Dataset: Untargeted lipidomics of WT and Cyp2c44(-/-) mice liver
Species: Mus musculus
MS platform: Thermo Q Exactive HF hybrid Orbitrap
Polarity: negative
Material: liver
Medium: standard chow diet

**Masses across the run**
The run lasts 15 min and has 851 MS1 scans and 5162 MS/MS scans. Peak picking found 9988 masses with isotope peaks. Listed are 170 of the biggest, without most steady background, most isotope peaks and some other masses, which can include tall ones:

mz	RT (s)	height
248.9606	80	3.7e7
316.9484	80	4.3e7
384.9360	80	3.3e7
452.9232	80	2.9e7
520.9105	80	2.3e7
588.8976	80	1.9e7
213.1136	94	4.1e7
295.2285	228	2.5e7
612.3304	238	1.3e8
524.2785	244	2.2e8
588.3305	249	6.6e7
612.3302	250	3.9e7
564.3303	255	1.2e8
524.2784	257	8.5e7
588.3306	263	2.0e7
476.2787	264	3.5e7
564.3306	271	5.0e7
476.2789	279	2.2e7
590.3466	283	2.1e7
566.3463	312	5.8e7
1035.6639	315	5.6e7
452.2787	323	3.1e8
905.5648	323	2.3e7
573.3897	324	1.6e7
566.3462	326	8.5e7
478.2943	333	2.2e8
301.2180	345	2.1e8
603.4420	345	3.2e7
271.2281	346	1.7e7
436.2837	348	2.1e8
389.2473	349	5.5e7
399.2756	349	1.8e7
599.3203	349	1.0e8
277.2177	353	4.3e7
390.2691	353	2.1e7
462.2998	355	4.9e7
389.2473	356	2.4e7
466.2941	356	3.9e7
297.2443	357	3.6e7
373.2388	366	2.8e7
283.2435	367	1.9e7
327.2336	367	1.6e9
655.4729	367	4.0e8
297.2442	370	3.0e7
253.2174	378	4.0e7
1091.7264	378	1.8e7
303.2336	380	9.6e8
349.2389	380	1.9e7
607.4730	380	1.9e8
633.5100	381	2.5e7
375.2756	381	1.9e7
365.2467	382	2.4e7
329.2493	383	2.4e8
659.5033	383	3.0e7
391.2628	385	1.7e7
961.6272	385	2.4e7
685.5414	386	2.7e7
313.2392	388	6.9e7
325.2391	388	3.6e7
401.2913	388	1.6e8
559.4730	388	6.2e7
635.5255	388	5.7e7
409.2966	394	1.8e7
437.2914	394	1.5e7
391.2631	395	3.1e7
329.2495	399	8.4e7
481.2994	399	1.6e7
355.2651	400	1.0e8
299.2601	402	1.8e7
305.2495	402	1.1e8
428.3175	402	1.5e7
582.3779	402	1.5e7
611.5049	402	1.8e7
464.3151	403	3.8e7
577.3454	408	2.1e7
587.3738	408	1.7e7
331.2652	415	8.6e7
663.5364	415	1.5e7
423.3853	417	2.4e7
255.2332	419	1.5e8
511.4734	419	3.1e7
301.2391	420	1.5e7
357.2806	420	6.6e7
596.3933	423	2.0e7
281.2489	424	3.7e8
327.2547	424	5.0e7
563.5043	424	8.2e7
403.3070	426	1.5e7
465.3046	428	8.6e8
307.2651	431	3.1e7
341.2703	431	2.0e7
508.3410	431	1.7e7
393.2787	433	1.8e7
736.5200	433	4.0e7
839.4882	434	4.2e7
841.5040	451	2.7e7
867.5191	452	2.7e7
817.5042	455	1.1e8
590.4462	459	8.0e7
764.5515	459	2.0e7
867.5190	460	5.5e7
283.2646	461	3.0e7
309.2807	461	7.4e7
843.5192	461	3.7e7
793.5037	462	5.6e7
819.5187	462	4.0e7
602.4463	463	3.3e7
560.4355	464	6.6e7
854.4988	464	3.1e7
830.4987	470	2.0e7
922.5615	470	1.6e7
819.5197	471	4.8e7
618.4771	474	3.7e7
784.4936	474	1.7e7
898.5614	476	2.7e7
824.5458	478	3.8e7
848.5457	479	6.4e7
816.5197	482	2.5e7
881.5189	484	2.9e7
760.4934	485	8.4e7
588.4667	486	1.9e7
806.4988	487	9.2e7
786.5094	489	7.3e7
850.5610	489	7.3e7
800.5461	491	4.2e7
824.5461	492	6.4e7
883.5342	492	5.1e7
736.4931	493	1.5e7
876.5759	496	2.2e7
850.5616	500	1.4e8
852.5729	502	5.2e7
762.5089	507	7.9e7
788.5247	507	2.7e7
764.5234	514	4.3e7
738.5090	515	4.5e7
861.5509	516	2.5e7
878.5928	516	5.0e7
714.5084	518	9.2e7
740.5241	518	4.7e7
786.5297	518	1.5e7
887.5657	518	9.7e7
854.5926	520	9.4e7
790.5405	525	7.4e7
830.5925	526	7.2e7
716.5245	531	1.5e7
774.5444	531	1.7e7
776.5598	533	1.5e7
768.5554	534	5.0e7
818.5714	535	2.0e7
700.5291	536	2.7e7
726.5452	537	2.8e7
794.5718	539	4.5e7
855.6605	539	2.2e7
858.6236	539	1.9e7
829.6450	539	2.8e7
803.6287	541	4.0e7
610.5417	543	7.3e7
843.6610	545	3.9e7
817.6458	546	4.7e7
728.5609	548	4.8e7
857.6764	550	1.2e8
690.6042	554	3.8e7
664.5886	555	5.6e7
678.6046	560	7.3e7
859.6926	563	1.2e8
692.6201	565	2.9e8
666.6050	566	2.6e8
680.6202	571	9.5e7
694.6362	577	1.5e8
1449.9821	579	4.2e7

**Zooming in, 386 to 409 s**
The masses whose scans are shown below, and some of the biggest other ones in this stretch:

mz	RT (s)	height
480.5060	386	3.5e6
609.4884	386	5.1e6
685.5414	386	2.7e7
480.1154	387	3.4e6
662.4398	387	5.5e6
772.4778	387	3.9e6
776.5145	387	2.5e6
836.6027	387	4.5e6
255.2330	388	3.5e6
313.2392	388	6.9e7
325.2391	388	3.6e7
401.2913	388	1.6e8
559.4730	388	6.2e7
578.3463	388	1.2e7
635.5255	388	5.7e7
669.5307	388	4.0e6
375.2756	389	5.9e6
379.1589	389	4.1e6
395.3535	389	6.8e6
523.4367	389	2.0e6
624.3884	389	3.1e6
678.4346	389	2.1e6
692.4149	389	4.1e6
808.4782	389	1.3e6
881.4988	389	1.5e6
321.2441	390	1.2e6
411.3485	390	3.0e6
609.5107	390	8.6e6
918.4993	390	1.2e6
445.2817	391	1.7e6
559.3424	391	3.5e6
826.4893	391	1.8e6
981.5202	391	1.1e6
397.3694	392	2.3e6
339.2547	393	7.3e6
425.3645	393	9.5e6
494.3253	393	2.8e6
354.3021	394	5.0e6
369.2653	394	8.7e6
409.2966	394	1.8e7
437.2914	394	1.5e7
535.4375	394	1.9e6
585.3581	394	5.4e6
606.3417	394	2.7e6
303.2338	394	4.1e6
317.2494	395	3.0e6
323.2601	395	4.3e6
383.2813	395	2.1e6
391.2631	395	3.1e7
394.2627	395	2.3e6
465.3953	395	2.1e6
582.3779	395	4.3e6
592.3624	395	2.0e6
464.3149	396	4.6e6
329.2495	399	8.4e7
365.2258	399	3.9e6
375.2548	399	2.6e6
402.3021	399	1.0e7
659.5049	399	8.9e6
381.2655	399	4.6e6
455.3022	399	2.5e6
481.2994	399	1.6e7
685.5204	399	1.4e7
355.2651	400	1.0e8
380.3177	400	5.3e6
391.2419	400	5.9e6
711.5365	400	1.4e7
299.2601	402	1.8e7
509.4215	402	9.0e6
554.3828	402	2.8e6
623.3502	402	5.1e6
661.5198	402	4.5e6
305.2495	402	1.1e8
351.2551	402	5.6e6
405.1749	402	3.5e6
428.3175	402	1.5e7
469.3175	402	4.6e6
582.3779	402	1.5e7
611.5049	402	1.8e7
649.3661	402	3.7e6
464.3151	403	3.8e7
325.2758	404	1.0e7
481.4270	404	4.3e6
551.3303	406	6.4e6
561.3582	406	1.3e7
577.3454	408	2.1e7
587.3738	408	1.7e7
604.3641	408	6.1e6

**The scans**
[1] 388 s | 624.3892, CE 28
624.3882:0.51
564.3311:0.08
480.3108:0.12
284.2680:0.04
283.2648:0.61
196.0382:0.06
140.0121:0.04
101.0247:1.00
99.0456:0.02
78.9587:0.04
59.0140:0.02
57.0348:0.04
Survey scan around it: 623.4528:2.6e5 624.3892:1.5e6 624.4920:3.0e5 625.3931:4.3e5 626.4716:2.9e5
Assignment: Ranked ion formulas (unconfirmed): C30H59NO10P-, score 0.87. If C30H59NO10P-: assigned ions: 564.3311 C27H51NO9P-, 480.3108 C23H47NO7P-, 283.2648 C18H35O2-, 196.0382 C5H11NO5P-, 140.0121 C2H7NO4P-, 101.0247 C4H5O3-.

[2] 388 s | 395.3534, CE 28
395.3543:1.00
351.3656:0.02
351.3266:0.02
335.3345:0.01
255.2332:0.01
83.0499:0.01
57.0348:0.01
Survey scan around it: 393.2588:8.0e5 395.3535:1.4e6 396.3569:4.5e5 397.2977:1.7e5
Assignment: Composition C25H47O3-; not identified further. Confidence 0.99.
Assigned peaks: 395.3543 precursor | 351.3266 C23H43O2- loss of C2H4O | 255.2332 C16H31O2- | 83.0499 C5H7O- | 57.0348 C3H5O-

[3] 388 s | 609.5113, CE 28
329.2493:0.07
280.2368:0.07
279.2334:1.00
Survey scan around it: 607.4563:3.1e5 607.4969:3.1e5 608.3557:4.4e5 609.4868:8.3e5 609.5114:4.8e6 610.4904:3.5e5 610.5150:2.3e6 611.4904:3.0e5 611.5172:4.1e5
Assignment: Ranked ion formulas (unconfirmed): C37H69O6-, score 0.90; C38H65N4O2-, score 0.10. If C37H69O6-: assigned ions: 329.2493 C22H33O2-, 279.2334 C18H31O2-.

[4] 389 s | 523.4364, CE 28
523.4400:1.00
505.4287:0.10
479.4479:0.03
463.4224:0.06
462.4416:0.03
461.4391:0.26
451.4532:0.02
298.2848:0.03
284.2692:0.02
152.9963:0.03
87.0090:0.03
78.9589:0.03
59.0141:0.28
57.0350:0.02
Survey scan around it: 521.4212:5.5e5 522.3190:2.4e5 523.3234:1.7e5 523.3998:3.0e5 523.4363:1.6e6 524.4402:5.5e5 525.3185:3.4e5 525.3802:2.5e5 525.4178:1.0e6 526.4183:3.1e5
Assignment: Ion formula probably C32H59O5-. Confidence 0.57.
Assigned peaks: 523.4400 precursor | 505.4287 C32H57O4- loss of H2O | 479.4479 C31H59O3- loss of CO2 | 461.4391 C31H57O2- loss of CH2O3 | 451.4532 C30H59O2- loss of C2O3 | 87.0090 C3H3O3- | 59.0141 C2H3O2- | 57.0350 C3H5O-

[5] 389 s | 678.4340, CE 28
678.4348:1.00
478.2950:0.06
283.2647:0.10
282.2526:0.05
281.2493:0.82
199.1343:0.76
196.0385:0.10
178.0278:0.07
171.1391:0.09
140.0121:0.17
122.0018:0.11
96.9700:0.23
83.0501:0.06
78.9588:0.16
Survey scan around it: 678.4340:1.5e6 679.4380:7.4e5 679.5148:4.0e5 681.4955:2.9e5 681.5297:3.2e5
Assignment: Ranked ion formulas (unconfirmed): C34H65NO10P-, score 0.67. Top candidate: [M-H]- of C34H66NO10P. If C34H65NO10P-: peaks explained: 478.2950 C23H45NO7P-, 283.2647 C18H35O2-, 281.2493 C18H33O2-, 199.1343 C11H19O3-, 196.0385 C5H11NO5P-, 178.0278 C5H9NO4P-, 171.1391 C10H19O2-, 140.0121 C2H7NO4P-, 122.0018 C2H5NO3P-, 96.9700 H2O4P-, 83.0501 C5H7O-, 78.9588 O3P-.

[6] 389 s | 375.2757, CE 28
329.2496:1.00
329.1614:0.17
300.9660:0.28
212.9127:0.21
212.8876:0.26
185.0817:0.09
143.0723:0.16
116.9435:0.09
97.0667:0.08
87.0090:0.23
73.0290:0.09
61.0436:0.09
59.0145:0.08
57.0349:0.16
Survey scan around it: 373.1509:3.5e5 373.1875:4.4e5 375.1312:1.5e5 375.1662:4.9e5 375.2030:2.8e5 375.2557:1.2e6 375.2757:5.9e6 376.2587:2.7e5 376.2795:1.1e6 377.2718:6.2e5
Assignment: Ion formula probably C20H39O6-. Some main peaks are unassigned, so the spectrum may be mixed.

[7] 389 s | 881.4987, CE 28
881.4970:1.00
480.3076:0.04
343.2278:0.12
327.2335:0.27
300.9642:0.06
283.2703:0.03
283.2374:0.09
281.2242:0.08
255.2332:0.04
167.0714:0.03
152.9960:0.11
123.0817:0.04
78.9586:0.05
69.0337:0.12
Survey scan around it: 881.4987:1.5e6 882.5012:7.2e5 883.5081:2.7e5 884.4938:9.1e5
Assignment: Composition C50H74O11P-; not identified further. Confidence 0.96.
Assigned peaks: 881.4970 precursor | 343.2278 C22H31O3- | 327.2335 C22H31O2- | 255.2332 C16H31O2- | 167.0714 C9H11O3- | 152.9960 C3H6O5P- | 123.0817 C8H11O- | 78.9586 O3P- | 69.0337 C4H5O-

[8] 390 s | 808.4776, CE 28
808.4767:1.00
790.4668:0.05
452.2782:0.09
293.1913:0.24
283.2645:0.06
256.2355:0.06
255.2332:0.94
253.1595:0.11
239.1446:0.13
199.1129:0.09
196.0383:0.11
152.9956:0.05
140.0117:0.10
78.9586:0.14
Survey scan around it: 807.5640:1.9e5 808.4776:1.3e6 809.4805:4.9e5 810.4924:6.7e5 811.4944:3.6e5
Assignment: Ion formula probably C43H71NO11P-. Another ion of the same compound would help confirm this. Confidence 0.88.
Assigned peaks: 808.4767 precursor | 790.4668 C43H69NO10P- loss of H2O | 452.2782 C21H43NO7P- | 293.1913 C21H25O- | 283.2645 C18H35O2- | 255.2332 C16H31O2- | 253.1595 C18H21O- | 239.1446 C17H19O- | 199.1129 C14H15O- | 196.0383 C5H11NO5P- | 152.9956 C3H6O5P- | 140.0117 C2H7NO4P- | 78.9586 O3P-

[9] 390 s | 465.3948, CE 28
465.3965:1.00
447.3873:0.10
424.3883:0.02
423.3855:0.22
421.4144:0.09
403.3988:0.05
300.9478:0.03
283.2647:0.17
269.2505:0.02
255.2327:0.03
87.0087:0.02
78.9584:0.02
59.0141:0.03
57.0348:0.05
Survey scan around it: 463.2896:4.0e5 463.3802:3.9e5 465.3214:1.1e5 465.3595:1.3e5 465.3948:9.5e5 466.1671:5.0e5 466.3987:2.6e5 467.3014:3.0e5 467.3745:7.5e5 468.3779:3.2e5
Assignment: Likely formula C29H54O4 ([M-H]-, ion C29H53O4-). A better scan would help confirm this. Confidence 0.90.
Assigned peaks: 465.3965 precursor | 423.3855 C27H51O3- loss of C2H2O | 283.2647 C18H35O2- | 255.2327 C16H31O2- | 87.0087 C3H3O3- | 59.0141 C2H3O2- | 57.0348 C3H5O-

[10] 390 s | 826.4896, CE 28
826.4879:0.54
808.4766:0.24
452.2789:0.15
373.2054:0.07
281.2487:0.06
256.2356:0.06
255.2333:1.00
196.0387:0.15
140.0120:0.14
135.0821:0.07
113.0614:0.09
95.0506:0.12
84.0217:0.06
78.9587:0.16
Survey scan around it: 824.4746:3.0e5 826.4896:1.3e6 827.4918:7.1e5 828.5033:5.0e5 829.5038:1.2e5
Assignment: Tentatively the lipid PE 38:6;O4 (C43H74NO12P, [M-H]-). Confidence 0.53.
Assigned peaks: 826.4879 precursor | 808.4766 C43H71NO11P- loss of H2O | 452.2789 C21H43NO7P- | 281.2487 C18H33O2- | 255.2333 C16H31O2- | 196.0387 C5H11NO5P- | 140.0120 C2H7NO4P- | 135.0821 C9H11O- | 113.0614 C6H9O2- | 95.0506 C6H7O- | 78.9587 O3P-

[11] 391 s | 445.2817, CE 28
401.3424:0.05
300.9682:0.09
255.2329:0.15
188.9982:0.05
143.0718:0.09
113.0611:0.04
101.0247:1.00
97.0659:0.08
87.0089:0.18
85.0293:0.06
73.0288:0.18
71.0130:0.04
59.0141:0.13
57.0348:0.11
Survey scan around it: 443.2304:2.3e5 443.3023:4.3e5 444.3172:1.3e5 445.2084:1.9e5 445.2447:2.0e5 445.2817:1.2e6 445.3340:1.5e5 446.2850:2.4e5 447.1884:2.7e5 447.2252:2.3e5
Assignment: Ion formula probably C23H41O8-. Confidence 0.51.
Assigned peaks: 255.2329 C16H31O2- | 143.0718 C7H11O3- | 113.0611 C6H9O2- | 101.0247 C4H5O3- | 97.0659 C6H9O- | 87.0089 C3H3O3- | 85.0293 C4H5O2- | 73.0288 C3H5O2- | 71.0130 C3H3O2- | 59.0141 C2H3O2- | 57.0348 C3H5O-

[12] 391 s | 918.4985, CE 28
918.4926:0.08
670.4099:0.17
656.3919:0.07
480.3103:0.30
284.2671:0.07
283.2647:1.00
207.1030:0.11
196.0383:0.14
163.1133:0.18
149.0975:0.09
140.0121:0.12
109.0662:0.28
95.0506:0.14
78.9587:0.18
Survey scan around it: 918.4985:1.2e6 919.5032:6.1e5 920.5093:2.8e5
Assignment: By mass alone: 163.1133 C11H15O-, 149.0975 C10H13O-, 109.0662 C7H9O-, 95.0506 C6H7O-.

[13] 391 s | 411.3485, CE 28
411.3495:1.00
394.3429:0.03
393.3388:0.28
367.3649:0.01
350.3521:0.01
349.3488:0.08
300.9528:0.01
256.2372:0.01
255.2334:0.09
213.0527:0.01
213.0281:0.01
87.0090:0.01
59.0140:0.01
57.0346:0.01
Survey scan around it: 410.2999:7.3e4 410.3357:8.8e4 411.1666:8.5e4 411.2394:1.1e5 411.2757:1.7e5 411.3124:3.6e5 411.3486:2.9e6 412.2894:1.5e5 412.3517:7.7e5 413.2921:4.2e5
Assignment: Composition C25H47O4-; not identified further. Confidence 1.00.
Assigned peaks: 411.3495 precursor | 393.3388 C25H45O3- loss of H2O | 349.3488 C24H45O- loss of CH2O3 | 255.2334 C16H31O2- | 59.0140 C2H3O2-

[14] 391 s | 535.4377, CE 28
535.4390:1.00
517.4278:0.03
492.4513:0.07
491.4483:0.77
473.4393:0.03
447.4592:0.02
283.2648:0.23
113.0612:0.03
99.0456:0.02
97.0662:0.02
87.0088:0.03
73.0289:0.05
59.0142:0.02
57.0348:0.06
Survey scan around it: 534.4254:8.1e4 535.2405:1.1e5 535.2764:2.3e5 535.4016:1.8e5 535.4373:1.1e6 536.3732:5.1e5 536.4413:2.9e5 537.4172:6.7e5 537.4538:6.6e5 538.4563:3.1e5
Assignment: Composition C33H59O5-; not identified further. Confidence 0.99. Likely class: Fatty Acyls.
Assigned peaks: 535.4390 precursor | 517.4278 C33H57O4- loss of H2O | 491.4483 C32H59O3- loss of CO2 | 283.2648 C18H35O2- | 73.0289 C3H5O2- | 57.0348 C3H5O-

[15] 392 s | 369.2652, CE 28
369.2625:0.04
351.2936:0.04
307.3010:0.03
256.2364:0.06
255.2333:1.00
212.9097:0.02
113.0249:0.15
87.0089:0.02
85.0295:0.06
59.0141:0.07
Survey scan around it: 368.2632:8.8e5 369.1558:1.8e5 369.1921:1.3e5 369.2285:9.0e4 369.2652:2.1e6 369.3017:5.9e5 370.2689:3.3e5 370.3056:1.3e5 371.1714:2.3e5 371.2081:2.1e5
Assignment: Composition C21H37O5-; not identified further. Confidence 1.00.
Assigned peaks: 369.2625 precursor | 255.2333 C16H31O2- | 113.0249 C5H5O3- | 85.0295 C4H5O2- | 59.0141 C2H3O2-

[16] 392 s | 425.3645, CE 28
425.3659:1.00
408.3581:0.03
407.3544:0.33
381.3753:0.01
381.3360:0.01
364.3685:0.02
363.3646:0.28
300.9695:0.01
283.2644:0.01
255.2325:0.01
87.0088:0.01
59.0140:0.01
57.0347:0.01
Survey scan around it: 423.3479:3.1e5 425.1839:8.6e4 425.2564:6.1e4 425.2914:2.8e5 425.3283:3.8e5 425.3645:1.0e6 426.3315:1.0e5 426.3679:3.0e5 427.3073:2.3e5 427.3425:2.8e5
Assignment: Composition C26H49O4-; not identified further. Confidence 1.00.
Assigned peaks: 425.3659 precursor | 407.3544 C26H47O3- loss of H2O | 363.3646 C25H47O- loss of CH2O3 | 59.0140 C2H3O2-

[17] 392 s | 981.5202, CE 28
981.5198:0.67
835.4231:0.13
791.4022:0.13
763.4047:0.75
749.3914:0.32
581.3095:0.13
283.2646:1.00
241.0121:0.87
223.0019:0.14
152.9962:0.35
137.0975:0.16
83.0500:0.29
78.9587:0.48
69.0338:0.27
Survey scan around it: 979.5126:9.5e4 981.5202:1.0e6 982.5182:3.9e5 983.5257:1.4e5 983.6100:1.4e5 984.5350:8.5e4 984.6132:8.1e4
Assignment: By mass alone: 137.0975 C9H13O-.

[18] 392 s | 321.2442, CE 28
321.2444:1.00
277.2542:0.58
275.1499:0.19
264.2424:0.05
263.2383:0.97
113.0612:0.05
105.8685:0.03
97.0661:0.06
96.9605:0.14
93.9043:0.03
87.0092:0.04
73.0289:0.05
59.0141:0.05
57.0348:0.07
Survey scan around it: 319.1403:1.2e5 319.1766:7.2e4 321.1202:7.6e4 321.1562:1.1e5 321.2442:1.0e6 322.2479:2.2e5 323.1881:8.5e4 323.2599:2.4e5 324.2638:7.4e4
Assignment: Composition C20H33O3-; not identified further. Confidence 0.96.
Assigned peaks: 321.2444 precursor | 277.2542 C19H33O- loss of CO2 | 263.2383 C18H31O- loss of C2H2O2 | 113.0612 C6H9O2- | 97.0661 C6H9O- | 87.0092 C3H3O3- | 73.0289 C3H5O2- | 59.0141 C2H3O2- | 57.0348 C3H5O-

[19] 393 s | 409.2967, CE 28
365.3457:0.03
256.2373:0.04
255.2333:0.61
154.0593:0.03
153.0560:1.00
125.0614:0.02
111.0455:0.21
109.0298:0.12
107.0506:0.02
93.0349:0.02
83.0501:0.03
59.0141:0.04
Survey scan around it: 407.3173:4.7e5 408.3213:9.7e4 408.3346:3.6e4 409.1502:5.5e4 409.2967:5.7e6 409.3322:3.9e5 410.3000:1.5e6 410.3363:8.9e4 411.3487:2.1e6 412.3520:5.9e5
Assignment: Composition C24H41O5-; not identified further. Confidence 0.92. Likely class: Fatty Acyls.
Assigned peaks: 255.2333 C16H31O2- | 153.0560 C8H9O3- | 111.0455 C6H7O2- | 109.0298 C6H5O2-

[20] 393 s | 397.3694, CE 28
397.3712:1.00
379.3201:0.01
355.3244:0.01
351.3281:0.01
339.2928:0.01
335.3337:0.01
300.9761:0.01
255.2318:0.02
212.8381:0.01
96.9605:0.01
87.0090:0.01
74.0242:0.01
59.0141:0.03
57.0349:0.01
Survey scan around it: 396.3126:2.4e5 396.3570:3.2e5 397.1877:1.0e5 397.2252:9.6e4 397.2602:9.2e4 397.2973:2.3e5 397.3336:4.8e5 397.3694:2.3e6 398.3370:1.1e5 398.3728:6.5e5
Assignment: Precursor loses C2H6O to 351.3281. By mass alone: 87.0090 C3H3O3-, 74.0242 C2H4NO2-, 59.0141 C2H3O2-, 57.0349 C3H5O-. Commonly read as 74.0242 (glycinate), though other structures fit.

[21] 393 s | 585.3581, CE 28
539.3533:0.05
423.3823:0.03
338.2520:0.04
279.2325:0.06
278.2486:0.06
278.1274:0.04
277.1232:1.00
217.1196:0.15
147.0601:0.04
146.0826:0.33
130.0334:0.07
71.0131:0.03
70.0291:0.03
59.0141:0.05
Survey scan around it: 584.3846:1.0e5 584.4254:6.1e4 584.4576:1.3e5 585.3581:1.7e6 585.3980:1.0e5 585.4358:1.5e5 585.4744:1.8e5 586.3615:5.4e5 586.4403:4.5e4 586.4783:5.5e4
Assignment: Ion formula probably C30H53N2O7S-. Confidence 0.63.
Assigned peaks: 539.3533 C29H51N2O5S- loss of CH2O2 | 279.2325 C18H31O2- | 278.2486 C18H32NO- | 217.1196 C9H17N2O4- | 147.0601 C5H11N2OS- | 146.0826 C6H12NO3- | 130.0334 C5H8NOS- | 59.0141 C2H3O2-

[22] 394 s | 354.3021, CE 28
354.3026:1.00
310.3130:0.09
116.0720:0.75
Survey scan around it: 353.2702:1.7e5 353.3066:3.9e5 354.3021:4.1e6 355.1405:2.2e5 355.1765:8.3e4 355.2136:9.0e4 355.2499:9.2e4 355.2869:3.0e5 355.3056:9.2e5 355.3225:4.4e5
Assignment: [M-H]- of C21H41NO3; a weak lead is N-Palmitoyl valine, CCCCCCCCCCCCCCCC(=O)NC(C(=O)O)C(C)C or something close to it. Confidence 0.64.
Assigned peaks: 354.3026 precursor | 310.3130 C20H40NO- loss of CO2 | 116.0720 C5H10NO2-

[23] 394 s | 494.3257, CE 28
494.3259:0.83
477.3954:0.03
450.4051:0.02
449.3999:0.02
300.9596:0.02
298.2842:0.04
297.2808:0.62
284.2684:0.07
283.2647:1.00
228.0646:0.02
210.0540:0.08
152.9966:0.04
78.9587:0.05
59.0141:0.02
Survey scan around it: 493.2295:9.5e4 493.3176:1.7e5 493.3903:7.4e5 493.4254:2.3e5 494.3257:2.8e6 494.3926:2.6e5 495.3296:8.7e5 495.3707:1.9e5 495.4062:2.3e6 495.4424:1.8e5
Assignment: Lipid: LPE 19:0 (C24H50NO7P, [M-H]-).
Assigned peaks: 494.3259 precursor | 297.2808 C19H37O2- | 283.2647 C18H35O2- | 210.0540 C6H13NO5P- | 78.9587 O3P-

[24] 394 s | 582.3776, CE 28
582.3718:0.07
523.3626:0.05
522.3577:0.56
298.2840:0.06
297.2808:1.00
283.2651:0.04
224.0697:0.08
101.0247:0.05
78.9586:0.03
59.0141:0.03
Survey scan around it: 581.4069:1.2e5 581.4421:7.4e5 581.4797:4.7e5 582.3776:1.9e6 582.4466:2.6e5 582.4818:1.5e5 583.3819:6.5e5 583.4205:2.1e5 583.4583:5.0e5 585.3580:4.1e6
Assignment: Lipid: LPC 19:0 (C27H56NO7P, [M+HCOO]-).
Assigned peaks: 582.3718 precursor | 522.3577 C26H53NO7P- loss of C2H4O2 | 297.2808 C19H37O2- | 224.0697 C7H15NO5P- | 101.0247 C4H5O3-

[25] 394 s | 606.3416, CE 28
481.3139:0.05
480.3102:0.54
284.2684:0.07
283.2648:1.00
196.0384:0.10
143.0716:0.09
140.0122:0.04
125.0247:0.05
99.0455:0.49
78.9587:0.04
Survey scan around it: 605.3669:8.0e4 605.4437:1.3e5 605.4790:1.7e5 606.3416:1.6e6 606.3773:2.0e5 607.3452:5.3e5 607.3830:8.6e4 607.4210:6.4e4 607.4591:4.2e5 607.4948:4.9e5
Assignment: Probably PE 24:2;O2, C29H54NO10P, as [M-H]-. Confidence 0.87.
Assigned peaks: 480.3102 C23H47NO7P- | 283.2648 C18H35O2- | 196.0384 C5H11NO5P- | 143.0716 C7H11O3- | 125.0247 C6H5O3- | 99.0455 C5H7O2-

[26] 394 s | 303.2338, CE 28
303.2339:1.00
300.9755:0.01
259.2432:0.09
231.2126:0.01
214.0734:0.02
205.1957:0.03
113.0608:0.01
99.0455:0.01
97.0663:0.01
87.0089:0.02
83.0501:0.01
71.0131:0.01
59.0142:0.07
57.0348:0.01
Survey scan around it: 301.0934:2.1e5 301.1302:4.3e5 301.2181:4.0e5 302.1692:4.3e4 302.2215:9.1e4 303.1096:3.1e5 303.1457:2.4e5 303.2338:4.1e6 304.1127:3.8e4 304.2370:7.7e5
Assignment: Likely formula C20H32O2 ([M-H]-, ion C20H31O2-). Confidence 0.93.
Assigned peaks: 303.2339 precursor | 259.2432 C19H31- loss of CO2 | 231.2126 C17H27- loss of C3H4O2 | 205.1957 C15H25- loss of C5H6O2 | 113.0608 C6H9O2- | 99.0455 C5H7O2- | 97.0663 C6H9O- | 83.0501 C5H7O- | 71.0131 C3H3O2- | 59.0142 C2H3O2- | 57.0348 C3H5O-

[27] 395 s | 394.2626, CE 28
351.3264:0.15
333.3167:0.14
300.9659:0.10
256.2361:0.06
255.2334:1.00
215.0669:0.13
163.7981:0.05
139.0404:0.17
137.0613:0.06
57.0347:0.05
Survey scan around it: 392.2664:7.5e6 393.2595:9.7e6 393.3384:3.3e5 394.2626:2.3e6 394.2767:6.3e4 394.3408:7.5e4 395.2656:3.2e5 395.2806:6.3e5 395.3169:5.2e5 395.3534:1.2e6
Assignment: By mass alone: 139.0404 C7H7O3-, 137.0613 C8H9O2-, 57.0347 C3H5O-. Ranked ion formulas (unconfirmed): C19H40NO5S-, score 0.22.

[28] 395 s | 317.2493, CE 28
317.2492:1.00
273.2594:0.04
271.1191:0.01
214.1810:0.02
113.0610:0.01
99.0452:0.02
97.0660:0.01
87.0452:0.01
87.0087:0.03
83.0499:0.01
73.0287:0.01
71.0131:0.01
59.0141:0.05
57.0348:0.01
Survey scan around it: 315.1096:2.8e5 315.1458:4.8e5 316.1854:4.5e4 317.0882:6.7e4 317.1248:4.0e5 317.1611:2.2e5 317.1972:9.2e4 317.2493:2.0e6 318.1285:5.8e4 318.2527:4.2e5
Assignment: Tentatively the lipid FA 21:4 (C21H34O2, [M-H]-). Confidence 0.51.
Assigned peaks: 317.2492 precursor | 273.2594 C20H33- loss of CO2 | 113.0610 C6H9O2- | 99.0452 C5H7O2- | 97.0660 C6H9O- | 87.0452 C4H7O2- | 83.0499 C5H7O- | 73.0287 C3H5O2- | 71.0131 C3H3O2- | 59.0141 C2H3O2- | 57.0348 C3H5O-

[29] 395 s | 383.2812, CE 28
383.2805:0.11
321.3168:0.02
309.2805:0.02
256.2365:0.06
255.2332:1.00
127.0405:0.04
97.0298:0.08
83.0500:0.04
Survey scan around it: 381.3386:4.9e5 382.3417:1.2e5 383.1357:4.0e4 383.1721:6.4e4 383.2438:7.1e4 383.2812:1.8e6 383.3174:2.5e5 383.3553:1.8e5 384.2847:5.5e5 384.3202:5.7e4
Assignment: Ion formula probably C22H39O5-. Confidence 0.83.
Assigned peaks: 383.2805 precursor | 255.2332 C16H31O2- | 97.0298 C5H5O2- | 83.0500 C5H7O-

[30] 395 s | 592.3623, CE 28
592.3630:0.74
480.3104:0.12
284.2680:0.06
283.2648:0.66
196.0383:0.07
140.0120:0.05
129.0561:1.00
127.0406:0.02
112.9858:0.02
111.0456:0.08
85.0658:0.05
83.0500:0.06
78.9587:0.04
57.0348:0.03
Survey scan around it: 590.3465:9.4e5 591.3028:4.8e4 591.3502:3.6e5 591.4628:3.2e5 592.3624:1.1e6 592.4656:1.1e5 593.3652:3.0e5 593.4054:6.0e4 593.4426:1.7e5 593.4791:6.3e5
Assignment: Tentatively the lipid PE 24:1;O (C29H56NO9P, [M-H]-). Confidence 0.52.
Assigned peaks: 592.3630 precursor | 480.3104 C23H47NO7P- | 283.2648 C18H35O2- | 196.0383 C5H11NO5P- | 140.0120 C2H7NO4P- | 129.0561 C6H9O3- | 111.0456 C6H7O2- | 85.0658 C5H9O- | 83.0500 C5H7O- | 78.9587 O3P-

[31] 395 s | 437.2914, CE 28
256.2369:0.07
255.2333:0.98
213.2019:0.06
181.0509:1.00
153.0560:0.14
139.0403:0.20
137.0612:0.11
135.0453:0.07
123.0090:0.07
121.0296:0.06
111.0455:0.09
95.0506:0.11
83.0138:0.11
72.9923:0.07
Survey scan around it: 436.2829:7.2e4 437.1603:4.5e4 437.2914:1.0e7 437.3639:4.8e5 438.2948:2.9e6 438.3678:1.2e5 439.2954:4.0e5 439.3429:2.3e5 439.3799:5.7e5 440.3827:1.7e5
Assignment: Composition C25H41O6-; not identified further. Confidence 1.00.
Assigned peaks: 255.2333 C16H31O2- | 181.0509 C9H9O4- | 153.0560 C8H9O3- | 139.0403 C7H7O3- | 137.0612 C8H9O2- | 135.0453 C8H7O2- | 121.0296 C7H5O2- | 111.0455 C6H7O2- | 95.0506 C6H7O- | 83.0138 C4H3O2- | 72.9923 C2HO3-

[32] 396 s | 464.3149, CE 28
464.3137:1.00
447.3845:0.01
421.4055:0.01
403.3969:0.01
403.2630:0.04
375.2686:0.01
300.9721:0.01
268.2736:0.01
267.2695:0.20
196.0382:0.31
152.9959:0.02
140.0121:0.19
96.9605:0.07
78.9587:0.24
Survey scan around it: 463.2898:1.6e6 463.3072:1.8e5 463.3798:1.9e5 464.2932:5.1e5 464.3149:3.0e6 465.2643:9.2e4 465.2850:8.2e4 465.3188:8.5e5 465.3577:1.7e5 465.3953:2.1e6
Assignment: Composition C23H47NO6P-; not identified further. Confidence 1.00.
Assigned peaks: 464.3137 precursor | 403.2630 C21H40O5P- loss of C2H7NO | 267.2695 C18H35O- | 196.0382 C5H11NO5P- | 152.9959 C3H6O5P- | 140.0121 C2H7NO4P- | 78.9587 O3P-

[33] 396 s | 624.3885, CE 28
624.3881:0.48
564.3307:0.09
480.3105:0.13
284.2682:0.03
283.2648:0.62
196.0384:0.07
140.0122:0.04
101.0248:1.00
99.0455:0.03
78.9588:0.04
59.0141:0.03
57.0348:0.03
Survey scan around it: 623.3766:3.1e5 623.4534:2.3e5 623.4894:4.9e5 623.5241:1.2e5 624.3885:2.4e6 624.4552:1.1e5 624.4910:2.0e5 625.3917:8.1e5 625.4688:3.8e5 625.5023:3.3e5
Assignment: Ion formula probably C30H59NO10P-. Another ion of the same compound would help confirm this. Confidence 0.75.
Assigned peaks: 624.3881 precursor | 564.3307 C27H51NO9P- loss of C3H8O | 480.3105 C23H47NO7P- | 283.2648 C18H35O2- | 196.0384 C5H11NO5P- | 140.0122 C2H7NO4P- | 101.0248 C4H5O3- | 78.9588 O3P-

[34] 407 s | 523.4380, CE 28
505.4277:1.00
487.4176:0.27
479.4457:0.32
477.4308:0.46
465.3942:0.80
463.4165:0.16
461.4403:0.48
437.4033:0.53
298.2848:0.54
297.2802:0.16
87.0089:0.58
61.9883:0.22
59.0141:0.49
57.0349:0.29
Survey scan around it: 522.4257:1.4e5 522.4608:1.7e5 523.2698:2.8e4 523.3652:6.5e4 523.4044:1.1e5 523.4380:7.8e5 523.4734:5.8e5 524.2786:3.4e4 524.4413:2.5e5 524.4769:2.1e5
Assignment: Composition C32H59O5-; not identified further. Confidence 0.99.
Assigned peaks: 505.4277 C32H57O4- loss of H2O | 487.4176 C32H55O3- loss of 2 H2O | 479.4457 C31H59O3- loss of CO2 | 477.4308 C31H57O3- loss of CH2O2 | 465.3942 C29H53O4- loss of C3H6O | 463.4165 C30H55O3- loss of C2H4O2 | 297.2802 C19H37O2- | 87.0089 C3H3O3- | 59.0141 C2H3O2- | 57.0349 C3H5O-

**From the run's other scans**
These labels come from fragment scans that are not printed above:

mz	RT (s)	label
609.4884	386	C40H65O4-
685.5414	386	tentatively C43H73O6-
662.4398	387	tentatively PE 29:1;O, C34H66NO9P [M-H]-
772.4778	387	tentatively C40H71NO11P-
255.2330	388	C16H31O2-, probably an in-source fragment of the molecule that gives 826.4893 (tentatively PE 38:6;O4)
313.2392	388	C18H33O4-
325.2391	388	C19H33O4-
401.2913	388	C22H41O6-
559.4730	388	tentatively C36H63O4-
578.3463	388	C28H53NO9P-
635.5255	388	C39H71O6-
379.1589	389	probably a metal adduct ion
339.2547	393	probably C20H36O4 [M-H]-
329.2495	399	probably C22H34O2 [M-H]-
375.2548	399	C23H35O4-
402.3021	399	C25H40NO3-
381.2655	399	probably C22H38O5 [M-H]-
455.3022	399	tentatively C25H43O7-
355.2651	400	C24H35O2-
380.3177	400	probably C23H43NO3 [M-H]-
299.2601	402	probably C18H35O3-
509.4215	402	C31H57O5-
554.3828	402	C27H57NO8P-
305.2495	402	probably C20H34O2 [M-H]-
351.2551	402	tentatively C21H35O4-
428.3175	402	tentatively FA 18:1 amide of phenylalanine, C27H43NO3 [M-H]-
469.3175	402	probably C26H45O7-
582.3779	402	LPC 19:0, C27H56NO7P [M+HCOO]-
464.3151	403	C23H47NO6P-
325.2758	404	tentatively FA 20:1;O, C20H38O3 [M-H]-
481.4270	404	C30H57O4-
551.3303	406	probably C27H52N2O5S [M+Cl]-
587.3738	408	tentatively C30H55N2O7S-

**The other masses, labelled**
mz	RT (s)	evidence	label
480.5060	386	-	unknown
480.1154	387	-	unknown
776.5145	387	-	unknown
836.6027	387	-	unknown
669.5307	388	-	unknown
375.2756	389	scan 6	tentatively C20H39O6- (the spectrum may be mixed)
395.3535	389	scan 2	C25H47O3-
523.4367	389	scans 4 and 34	tentatively C32H59O5-
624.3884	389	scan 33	tentatively C30H59NO10P-
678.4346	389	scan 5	unknown
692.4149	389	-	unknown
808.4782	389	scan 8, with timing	probably [M-H-H2O]- of the molecule that gives 826.4893 (tentatively PE 38:6;O4)
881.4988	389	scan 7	C50H74O11P-
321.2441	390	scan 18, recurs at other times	C20H33O3- (perhaps background, or a peak's tail)
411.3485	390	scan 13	C25H47O4-
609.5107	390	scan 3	unknown
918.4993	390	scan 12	unknown
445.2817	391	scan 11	tentatively C23H41O8-
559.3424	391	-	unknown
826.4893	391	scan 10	tentatively PE 38:6;O4, C43H74NO12P [M-H]-
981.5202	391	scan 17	unknown
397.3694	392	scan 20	unknown
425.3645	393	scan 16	C26H49O4-
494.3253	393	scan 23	LPE 19:0, C24H50NO7P [M-H]-
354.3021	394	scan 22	tentatively N-Palmitoyl valine or an isomer, C21H41NO3 [M-H]-
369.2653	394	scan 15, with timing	probably [M+HCOO]- of the molecule that gives 383.2813 (tentatively C20H36O3)
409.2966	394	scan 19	C24H41O5-
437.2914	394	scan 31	C25H41O6-
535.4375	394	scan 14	C33H59O5-
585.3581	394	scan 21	tentatively C30H53N2O7S-
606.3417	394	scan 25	likely PE 24:2;O2, C29H54NO10P [M-H]-
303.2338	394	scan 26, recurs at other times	probably C20H32O2 [M-H]- (perhaps background, or a peak's tail)
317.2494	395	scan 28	tentatively FA 21:4, C21H34O2 [M-H]-
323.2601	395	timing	probably [M-H]- of the molecule that gives 383.2813 (tentatively C20H36O3)
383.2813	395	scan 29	tentatively C22H39O5-, which with 323.2601 and 369.2653 fits [M+CH3COO]- of C20H36O3
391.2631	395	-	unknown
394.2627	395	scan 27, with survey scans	probably an isotope peak of 391.2631
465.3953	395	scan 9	probably C29H54O4 [M-H]-
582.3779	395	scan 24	LPC 19:0, C27H56NO7P [M+HCOO]-
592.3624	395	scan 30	tentatively PE 24:1;O, C29H56NO9P [M-H]-
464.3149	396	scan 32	C23H47NO6P-
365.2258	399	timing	probably [M+Cl]- of the molecule that gives 329.2495 (C22H34O2)
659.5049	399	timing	probably [2M-H]- of the molecule that gives 329.2495 (C22H34O2)
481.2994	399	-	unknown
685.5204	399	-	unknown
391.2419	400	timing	probably [M+Cl]- of the molecule that gives 355.2651 (C24H36O2)
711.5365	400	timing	probably [2M-H]- of the molecule that gives 355.2651 (C24H36O2)
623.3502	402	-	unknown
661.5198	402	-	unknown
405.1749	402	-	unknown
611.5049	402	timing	probably [2M-H]- of the molecule that gives 305.2495 (C20H34O2)
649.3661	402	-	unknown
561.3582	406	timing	probably [M+HCOO]- of the molecule that gives 551.3303 (C27H52N2O5S)
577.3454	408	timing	probably [M+Cl]- of the molecule that gives 587.3738 (tentatively C29H54N2O5S)
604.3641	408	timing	probably [M+NO3]- of the molecule that gives 587.3738 (tentatively C29H54N2O5S)

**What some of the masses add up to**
- At 391 s, 3 masses probably come from one molecule, tentatively PE 38:6;O4 (C43H74NO12P): 826.4893 [M-H]-, 808.4782 [M-H-H2O]- and 255.2330 fragment.
- At 395 s, 3 masses probably come from one molecule, C20H36O3: 383.2813 [M+CH3COO]-, 323.2601 [M-H]- and 369.2653 [M+HCOO]-.
- At 399 s, 3 masses probably come from one molecule, C22H34O2: 329.2495 [M-H]-, 365.2258 [M+Cl]- and 659.5049 [2M-H]-.
- At 400 s, 3 masses probably come from one molecule, C24H36O2: 355.2651 [M-H]-, 391.2419 [M+Cl]- and 711.5365 [2M-H]-.
- At 402 s, 2 masses probably come from one molecule, C20H34O2: 305.2495 [M-H]- and 611.5049 [2M-H]-.
- At 406 s, 2 masses probably come from one molecule, C27H52N2O5S: 551.3303 [M+Cl]- and 561.3582 [M+HCOO]-.
- At 408 s, 3 masses probably come from one molecule, C29H54N2O5S: 587.3738 [M+HCOO]-, 577.3454 [M+Cl]- and 604.3641 [M+NO3]-.